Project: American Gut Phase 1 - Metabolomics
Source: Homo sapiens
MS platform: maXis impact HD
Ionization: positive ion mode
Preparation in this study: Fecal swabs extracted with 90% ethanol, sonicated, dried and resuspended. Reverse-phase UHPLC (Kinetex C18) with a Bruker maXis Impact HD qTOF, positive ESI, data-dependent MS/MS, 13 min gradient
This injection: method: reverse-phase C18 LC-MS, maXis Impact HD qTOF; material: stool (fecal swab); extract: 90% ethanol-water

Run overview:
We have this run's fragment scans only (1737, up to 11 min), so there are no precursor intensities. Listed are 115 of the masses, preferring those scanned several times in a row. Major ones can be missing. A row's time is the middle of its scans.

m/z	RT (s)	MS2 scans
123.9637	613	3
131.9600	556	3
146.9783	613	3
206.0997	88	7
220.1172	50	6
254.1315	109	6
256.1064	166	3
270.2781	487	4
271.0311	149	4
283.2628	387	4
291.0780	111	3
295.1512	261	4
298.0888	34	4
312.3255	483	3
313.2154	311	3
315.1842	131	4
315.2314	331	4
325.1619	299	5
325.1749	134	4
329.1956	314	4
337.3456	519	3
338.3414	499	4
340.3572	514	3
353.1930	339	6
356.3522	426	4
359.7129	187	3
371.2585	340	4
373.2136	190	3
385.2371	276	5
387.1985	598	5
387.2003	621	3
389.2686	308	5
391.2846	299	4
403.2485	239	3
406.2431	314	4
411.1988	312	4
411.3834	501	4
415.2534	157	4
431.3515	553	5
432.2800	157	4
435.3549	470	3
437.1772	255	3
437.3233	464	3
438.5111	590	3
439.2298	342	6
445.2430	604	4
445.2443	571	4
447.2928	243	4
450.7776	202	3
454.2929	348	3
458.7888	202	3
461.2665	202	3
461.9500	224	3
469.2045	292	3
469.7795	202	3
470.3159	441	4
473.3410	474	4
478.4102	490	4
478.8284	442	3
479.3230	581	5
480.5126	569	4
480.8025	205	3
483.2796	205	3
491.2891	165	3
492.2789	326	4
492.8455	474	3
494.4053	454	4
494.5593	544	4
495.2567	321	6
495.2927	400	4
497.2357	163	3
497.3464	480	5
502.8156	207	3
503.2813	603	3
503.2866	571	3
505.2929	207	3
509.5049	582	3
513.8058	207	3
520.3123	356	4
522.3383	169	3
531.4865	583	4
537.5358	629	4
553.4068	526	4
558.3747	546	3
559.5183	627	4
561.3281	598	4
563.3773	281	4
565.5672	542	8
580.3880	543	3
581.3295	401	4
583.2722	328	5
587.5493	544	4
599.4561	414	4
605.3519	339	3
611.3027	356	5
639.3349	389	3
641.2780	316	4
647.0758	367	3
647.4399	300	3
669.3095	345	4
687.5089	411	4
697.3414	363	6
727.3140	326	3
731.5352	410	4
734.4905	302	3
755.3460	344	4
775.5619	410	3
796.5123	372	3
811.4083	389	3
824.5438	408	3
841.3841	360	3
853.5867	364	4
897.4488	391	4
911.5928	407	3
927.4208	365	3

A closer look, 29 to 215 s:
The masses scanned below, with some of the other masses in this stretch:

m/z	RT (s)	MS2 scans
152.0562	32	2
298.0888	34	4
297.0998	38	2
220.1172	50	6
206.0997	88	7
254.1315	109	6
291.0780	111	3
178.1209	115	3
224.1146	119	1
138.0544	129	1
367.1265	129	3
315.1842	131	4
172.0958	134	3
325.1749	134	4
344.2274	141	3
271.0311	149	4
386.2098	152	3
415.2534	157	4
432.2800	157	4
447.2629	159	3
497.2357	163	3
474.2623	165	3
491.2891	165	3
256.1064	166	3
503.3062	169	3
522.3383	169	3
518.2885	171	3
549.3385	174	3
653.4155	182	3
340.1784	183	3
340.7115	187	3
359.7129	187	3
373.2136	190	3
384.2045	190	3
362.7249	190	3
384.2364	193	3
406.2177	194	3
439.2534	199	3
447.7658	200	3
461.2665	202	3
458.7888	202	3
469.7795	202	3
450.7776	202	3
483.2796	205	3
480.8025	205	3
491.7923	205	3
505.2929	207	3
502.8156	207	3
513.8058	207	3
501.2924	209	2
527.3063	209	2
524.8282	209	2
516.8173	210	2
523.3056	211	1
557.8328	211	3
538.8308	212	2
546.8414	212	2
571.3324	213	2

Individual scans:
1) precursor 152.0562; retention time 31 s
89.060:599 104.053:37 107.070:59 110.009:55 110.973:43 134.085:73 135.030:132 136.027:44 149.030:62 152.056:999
Composition C5H6N5O+; not identified further. A better scan would help confirm this.

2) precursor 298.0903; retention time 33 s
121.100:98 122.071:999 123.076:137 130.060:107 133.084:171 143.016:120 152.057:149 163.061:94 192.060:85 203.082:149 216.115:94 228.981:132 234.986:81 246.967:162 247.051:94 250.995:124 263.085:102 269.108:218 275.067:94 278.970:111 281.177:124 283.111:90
Tentative composition C11H17NNaO7+. This ion alone may not settle the call.

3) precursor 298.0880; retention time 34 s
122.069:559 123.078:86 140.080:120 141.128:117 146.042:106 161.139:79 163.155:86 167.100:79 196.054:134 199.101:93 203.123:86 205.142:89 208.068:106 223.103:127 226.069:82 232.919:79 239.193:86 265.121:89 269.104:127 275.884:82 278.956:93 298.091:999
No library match. No formula scored well.

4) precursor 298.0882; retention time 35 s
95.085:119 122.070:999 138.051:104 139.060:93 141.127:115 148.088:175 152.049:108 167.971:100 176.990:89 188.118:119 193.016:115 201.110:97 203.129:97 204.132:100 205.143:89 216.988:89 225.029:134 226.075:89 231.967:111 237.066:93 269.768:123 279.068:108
Tentative composition C11H17NNaO7+. This ion alone may not settle the call. Estimated probability 0.61.
Annotated peaks: 95.085 C7H11+ | 139.060 C4H11O5+ loss of C7H6NNaO2 | 141.127 C9H17O+ loss of C2NNaO6 | 148.088 C10H12O+• | 152.049 C11H6N+

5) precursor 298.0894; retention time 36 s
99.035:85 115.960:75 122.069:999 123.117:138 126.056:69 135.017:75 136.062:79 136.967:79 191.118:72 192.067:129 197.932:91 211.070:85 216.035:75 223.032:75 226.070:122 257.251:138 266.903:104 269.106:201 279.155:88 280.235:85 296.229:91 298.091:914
Tentative composition C11H17NNaO7+. This ion alone may not settle the call. Estimated probability 0.77.
Annotated peaks: 123.117 C9H15+ loss of C2H2NNaO7 | 226.070 C10H12NO5+ | 298.091 C11H17NNaO7+ (precursor)

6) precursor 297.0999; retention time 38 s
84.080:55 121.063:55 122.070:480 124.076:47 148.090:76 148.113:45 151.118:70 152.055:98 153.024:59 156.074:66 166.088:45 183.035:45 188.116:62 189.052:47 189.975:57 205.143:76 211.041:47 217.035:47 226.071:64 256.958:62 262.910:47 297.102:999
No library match. No formula scored well. Low-mass fragments fit 124.076 C7H10NO+, 122.070 C6H8N3+, 84.080 C5H10N+.

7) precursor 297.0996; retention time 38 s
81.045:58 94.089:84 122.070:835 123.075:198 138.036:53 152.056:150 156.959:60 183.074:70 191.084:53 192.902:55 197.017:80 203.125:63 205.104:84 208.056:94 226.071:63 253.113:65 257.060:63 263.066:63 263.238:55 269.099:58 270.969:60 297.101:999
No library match. No formula scored well. Low-mass fragments fit 81.045 C4H5N2+.

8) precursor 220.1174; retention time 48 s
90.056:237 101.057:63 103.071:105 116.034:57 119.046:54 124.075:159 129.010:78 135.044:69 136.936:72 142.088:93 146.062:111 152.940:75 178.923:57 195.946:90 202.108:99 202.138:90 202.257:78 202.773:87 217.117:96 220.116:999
C9H18NO5+; most likely C9H17NO5 as [M+H]+. No structure assigned.

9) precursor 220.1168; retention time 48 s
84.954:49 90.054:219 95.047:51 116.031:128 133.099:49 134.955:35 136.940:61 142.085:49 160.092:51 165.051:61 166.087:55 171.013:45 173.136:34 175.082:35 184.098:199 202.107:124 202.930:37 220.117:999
Tentative composition C9H18NO5+.

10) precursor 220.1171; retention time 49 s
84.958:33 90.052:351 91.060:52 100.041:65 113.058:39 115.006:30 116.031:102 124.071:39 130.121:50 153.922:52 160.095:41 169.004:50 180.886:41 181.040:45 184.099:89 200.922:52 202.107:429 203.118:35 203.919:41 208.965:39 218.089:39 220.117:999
[M+H]+ of C9H17NO5; a weak lead is pantothenic acid, CC(C)(CO)C(O)C(=O)NCCC(=O)O or something close to it.

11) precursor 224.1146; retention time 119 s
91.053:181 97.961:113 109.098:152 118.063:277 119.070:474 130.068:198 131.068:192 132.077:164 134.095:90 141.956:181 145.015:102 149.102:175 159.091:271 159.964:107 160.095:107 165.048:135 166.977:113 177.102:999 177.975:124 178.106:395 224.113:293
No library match. No formula scored well. Low-mass fragments fit 159.091 C10H11N2+, 119.070 C5H11O3+.

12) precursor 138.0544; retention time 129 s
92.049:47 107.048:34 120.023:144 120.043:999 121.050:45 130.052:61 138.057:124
Tentative composition C7H8NO2+. This ion alone may not settle the call. Estimated probability 0.71.
Annotated peaks: 92.049 C6H6N+ loss of CH2O2 | 120.043 C7H6NO+ loss of H2O

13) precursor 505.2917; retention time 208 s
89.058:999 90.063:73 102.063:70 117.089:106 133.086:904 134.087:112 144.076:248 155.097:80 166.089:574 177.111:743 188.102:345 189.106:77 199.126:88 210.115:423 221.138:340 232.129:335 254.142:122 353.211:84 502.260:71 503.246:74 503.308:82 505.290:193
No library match. No formula scored well. Low-mass fragments fit 144.076 C5H10N3O2+, 133.086 C6H13O3+.

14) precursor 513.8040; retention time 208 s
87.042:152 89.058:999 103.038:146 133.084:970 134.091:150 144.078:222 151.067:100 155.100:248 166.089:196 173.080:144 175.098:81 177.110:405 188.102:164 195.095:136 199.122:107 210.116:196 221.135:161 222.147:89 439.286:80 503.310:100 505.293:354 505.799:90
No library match. No formula scored well. Low-mass fragments fit 103.038 C4H7O3+.

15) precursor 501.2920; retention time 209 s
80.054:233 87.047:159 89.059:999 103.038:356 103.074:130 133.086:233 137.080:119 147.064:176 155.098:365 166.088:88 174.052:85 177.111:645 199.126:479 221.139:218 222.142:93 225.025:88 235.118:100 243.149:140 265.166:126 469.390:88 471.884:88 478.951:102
Tentative composition C22H45O12+. A better scan would help confirm this. Estimated probability 0.76.
Annotated peaks: 89.059 C4H9O2+ | 103.038 C4H7O3+ | 133.086 C6H13O3+ | 137.080 C5H13O4+ | 147.064 C6H11O4+ | 221.139 C10H21O5+ | 235.118 C10H19O6+

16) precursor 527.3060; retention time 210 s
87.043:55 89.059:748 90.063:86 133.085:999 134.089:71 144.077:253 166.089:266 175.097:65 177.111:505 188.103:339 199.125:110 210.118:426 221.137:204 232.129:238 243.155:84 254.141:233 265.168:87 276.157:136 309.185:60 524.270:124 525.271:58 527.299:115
Tentative composition C24H47O12+. A better scan would help confirm this. Estimated probability 0.82.
Annotated peaks: 87.043 C4H7O2+ | 89.059 C4H9O2+ | 133.085 C6H13O3+ | 175.097 C8H15O4+ | 221.137 C10H21O5+ | 527.299 C24H47O12+ (precursor)

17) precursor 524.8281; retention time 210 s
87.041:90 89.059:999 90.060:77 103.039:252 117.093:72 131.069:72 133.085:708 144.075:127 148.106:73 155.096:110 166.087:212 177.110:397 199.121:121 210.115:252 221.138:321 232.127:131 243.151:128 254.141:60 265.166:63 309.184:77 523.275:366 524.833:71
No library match. No formula scored well. Low-mass fragments fit 103.039 C4H7O3+, 89.059 C4H9O2+.

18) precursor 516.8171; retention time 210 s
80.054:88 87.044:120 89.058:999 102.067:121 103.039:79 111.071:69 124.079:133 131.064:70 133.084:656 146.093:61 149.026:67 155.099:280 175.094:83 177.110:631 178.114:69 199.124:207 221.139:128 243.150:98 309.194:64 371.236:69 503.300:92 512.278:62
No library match. No formula scored well. Low-mass fragments fit 103.039 C4H7O3+, 87.044 C4H7O2+.

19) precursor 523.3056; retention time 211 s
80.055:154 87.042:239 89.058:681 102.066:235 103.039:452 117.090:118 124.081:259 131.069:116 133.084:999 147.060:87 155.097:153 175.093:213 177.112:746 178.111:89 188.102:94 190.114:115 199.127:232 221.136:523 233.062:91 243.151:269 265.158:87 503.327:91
Tentative composition C32H43O6+. A better scan would help confirm this.

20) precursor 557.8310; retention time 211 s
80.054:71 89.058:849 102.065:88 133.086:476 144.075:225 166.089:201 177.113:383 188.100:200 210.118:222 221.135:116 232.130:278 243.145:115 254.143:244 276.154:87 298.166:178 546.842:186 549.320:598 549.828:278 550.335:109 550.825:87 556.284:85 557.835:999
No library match. No formula scored well. Low-mass fragments fit 133.086 C6H13O3+, 102.065 C3H8N3O+.

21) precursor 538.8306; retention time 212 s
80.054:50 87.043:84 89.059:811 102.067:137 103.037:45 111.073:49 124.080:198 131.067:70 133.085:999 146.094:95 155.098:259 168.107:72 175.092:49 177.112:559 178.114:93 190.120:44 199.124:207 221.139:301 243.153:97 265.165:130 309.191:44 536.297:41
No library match. No formula scored well. Low-mass fragments fit 89.059 C4H9O2+, 87.043 C4H7O2+.

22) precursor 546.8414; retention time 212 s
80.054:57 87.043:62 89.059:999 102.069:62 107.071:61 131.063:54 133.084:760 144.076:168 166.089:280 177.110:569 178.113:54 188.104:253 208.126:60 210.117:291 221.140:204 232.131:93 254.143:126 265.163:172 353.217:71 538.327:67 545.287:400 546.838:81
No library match. No formula scored well. Low-mass fragments fit 107.071 C4H11O3+, 89.059 C4H9O2+.

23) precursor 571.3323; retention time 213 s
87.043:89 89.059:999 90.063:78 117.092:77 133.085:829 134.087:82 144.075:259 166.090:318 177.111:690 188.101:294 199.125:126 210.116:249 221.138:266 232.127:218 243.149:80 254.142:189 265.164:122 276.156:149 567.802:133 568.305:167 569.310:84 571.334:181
Tentative composition C26H51O13+. This ion alone may not settle the call. Estimated probability 0.72.
Annotated peaks: 87.043 C4H7O2+ | 89.059 C4H9O2+ | 117.092 C6H13O2+ | 133.085 C6H13O3+ | 221.138 C10H21O5+ | 265.164 C12H25O6+ | 571.334 C26H51O13+ (precursor)

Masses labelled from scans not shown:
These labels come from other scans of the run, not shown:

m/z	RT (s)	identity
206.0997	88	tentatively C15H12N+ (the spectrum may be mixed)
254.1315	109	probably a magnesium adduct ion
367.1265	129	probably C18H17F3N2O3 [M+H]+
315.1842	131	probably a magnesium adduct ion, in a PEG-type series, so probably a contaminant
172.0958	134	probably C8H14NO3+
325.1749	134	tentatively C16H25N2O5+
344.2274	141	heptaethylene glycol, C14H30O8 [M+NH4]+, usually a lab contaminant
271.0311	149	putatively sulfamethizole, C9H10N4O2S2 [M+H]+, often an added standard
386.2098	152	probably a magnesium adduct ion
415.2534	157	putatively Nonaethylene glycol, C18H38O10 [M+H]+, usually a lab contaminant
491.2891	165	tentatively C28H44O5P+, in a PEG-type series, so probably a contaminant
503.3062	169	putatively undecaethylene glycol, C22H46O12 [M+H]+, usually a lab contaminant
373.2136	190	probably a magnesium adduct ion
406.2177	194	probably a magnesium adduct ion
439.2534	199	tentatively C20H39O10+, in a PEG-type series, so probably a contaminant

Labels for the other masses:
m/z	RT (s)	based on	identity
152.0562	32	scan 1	probably C5H6N5O+
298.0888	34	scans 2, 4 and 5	tentatively C11H17NNaO7+
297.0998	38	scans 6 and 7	unlabelled
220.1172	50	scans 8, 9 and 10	tentatively pantothenic acid or an isomer, C9H17NO5 [M+H]+
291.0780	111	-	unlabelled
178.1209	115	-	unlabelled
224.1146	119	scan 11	unlabelled
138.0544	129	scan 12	tentatively C7H8NO2+
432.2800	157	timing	probably [M+NH4]+ of the molecule that gives 415.2534 (putatively Nonaethylene glycol), usually a lab contaminant
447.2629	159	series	likely a PEG-type polymer or detergent, in a series with steps of C2H4O
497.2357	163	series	likely a PEG-type polymer or detergent, in a series with steps of C2H4O
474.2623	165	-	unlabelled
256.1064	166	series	likely a PEG-type polymer or detergent, in a series with steps of C2H4O
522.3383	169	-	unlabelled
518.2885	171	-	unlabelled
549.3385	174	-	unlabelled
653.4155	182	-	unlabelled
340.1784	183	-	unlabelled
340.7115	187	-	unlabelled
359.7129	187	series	likely a PEG-type polymer or detergent, in a series with steps of C2H4O
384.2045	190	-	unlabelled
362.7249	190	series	likely a PEG-type polymer or detergent, in a series with steps of C2H4O
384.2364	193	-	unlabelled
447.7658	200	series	likely a PEG-type polymer or detergent, in a series with steps of C2H4O
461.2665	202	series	likely a PEG-type polymer or detergent, in a series with steps of C2H4O
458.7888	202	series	likely a PEG-type polymer or detergent, in a series with steps of C2H4O
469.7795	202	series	likely a PEG-type polymer or detergent, in a series with steps of C2H4O
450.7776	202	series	likely a PEG-type polymer or detergent, in a series with steps of C2H4O
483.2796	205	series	likely a PEG-type polymer or detergent, in a series with steps of C2H4O
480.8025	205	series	likely a PEG-type polymer or detergent, in a series with steps of C2H4O
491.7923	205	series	likely a PEG-type polymer or detergent, in a series with steps of C2H4O
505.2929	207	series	likely a PEG-type polymer or detergent, in a series with steps of C2H4O
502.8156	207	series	likely a PEG-type polymer or detergent, in a series with steps of C2H4O
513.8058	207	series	likely a PEG-type polymer or detergent, in a series with steps of C2H4O
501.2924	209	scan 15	tentatively C22H45O12+, in a PEG-type series, so probably a contaminant
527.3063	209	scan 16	tentatively C24H47O12+, in a PEG-type series, so probably a contaminant
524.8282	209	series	likely a PEG-type polymer or detergent, in a series with steps of C2H4O
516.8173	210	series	likely a PEG-type polymer or detergent, in a series with steps of C2H4O
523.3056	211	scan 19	tentatively C32H43O6+, in a PEG-type series, so probably a contaminant
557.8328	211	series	likely a PEG-type polymer or detergent, in a series with steps of C2H4O
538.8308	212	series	likely a PEG-type polymer or detergent, in a series with steps of C2H4O
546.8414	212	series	likely a PEG-type polymer or detergent, in a series with steps of C2H4O
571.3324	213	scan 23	tentatively C26H51O13+, in a PEG-type series, so probably a contaminant

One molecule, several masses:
- At 157 s, 2 masses probably come from one molecule, putatively Nonaethylene glycol (C18H38O10), usually a lab contaminant: 415.2534 [M+H]+ and 432.2800 [M+NH4]+.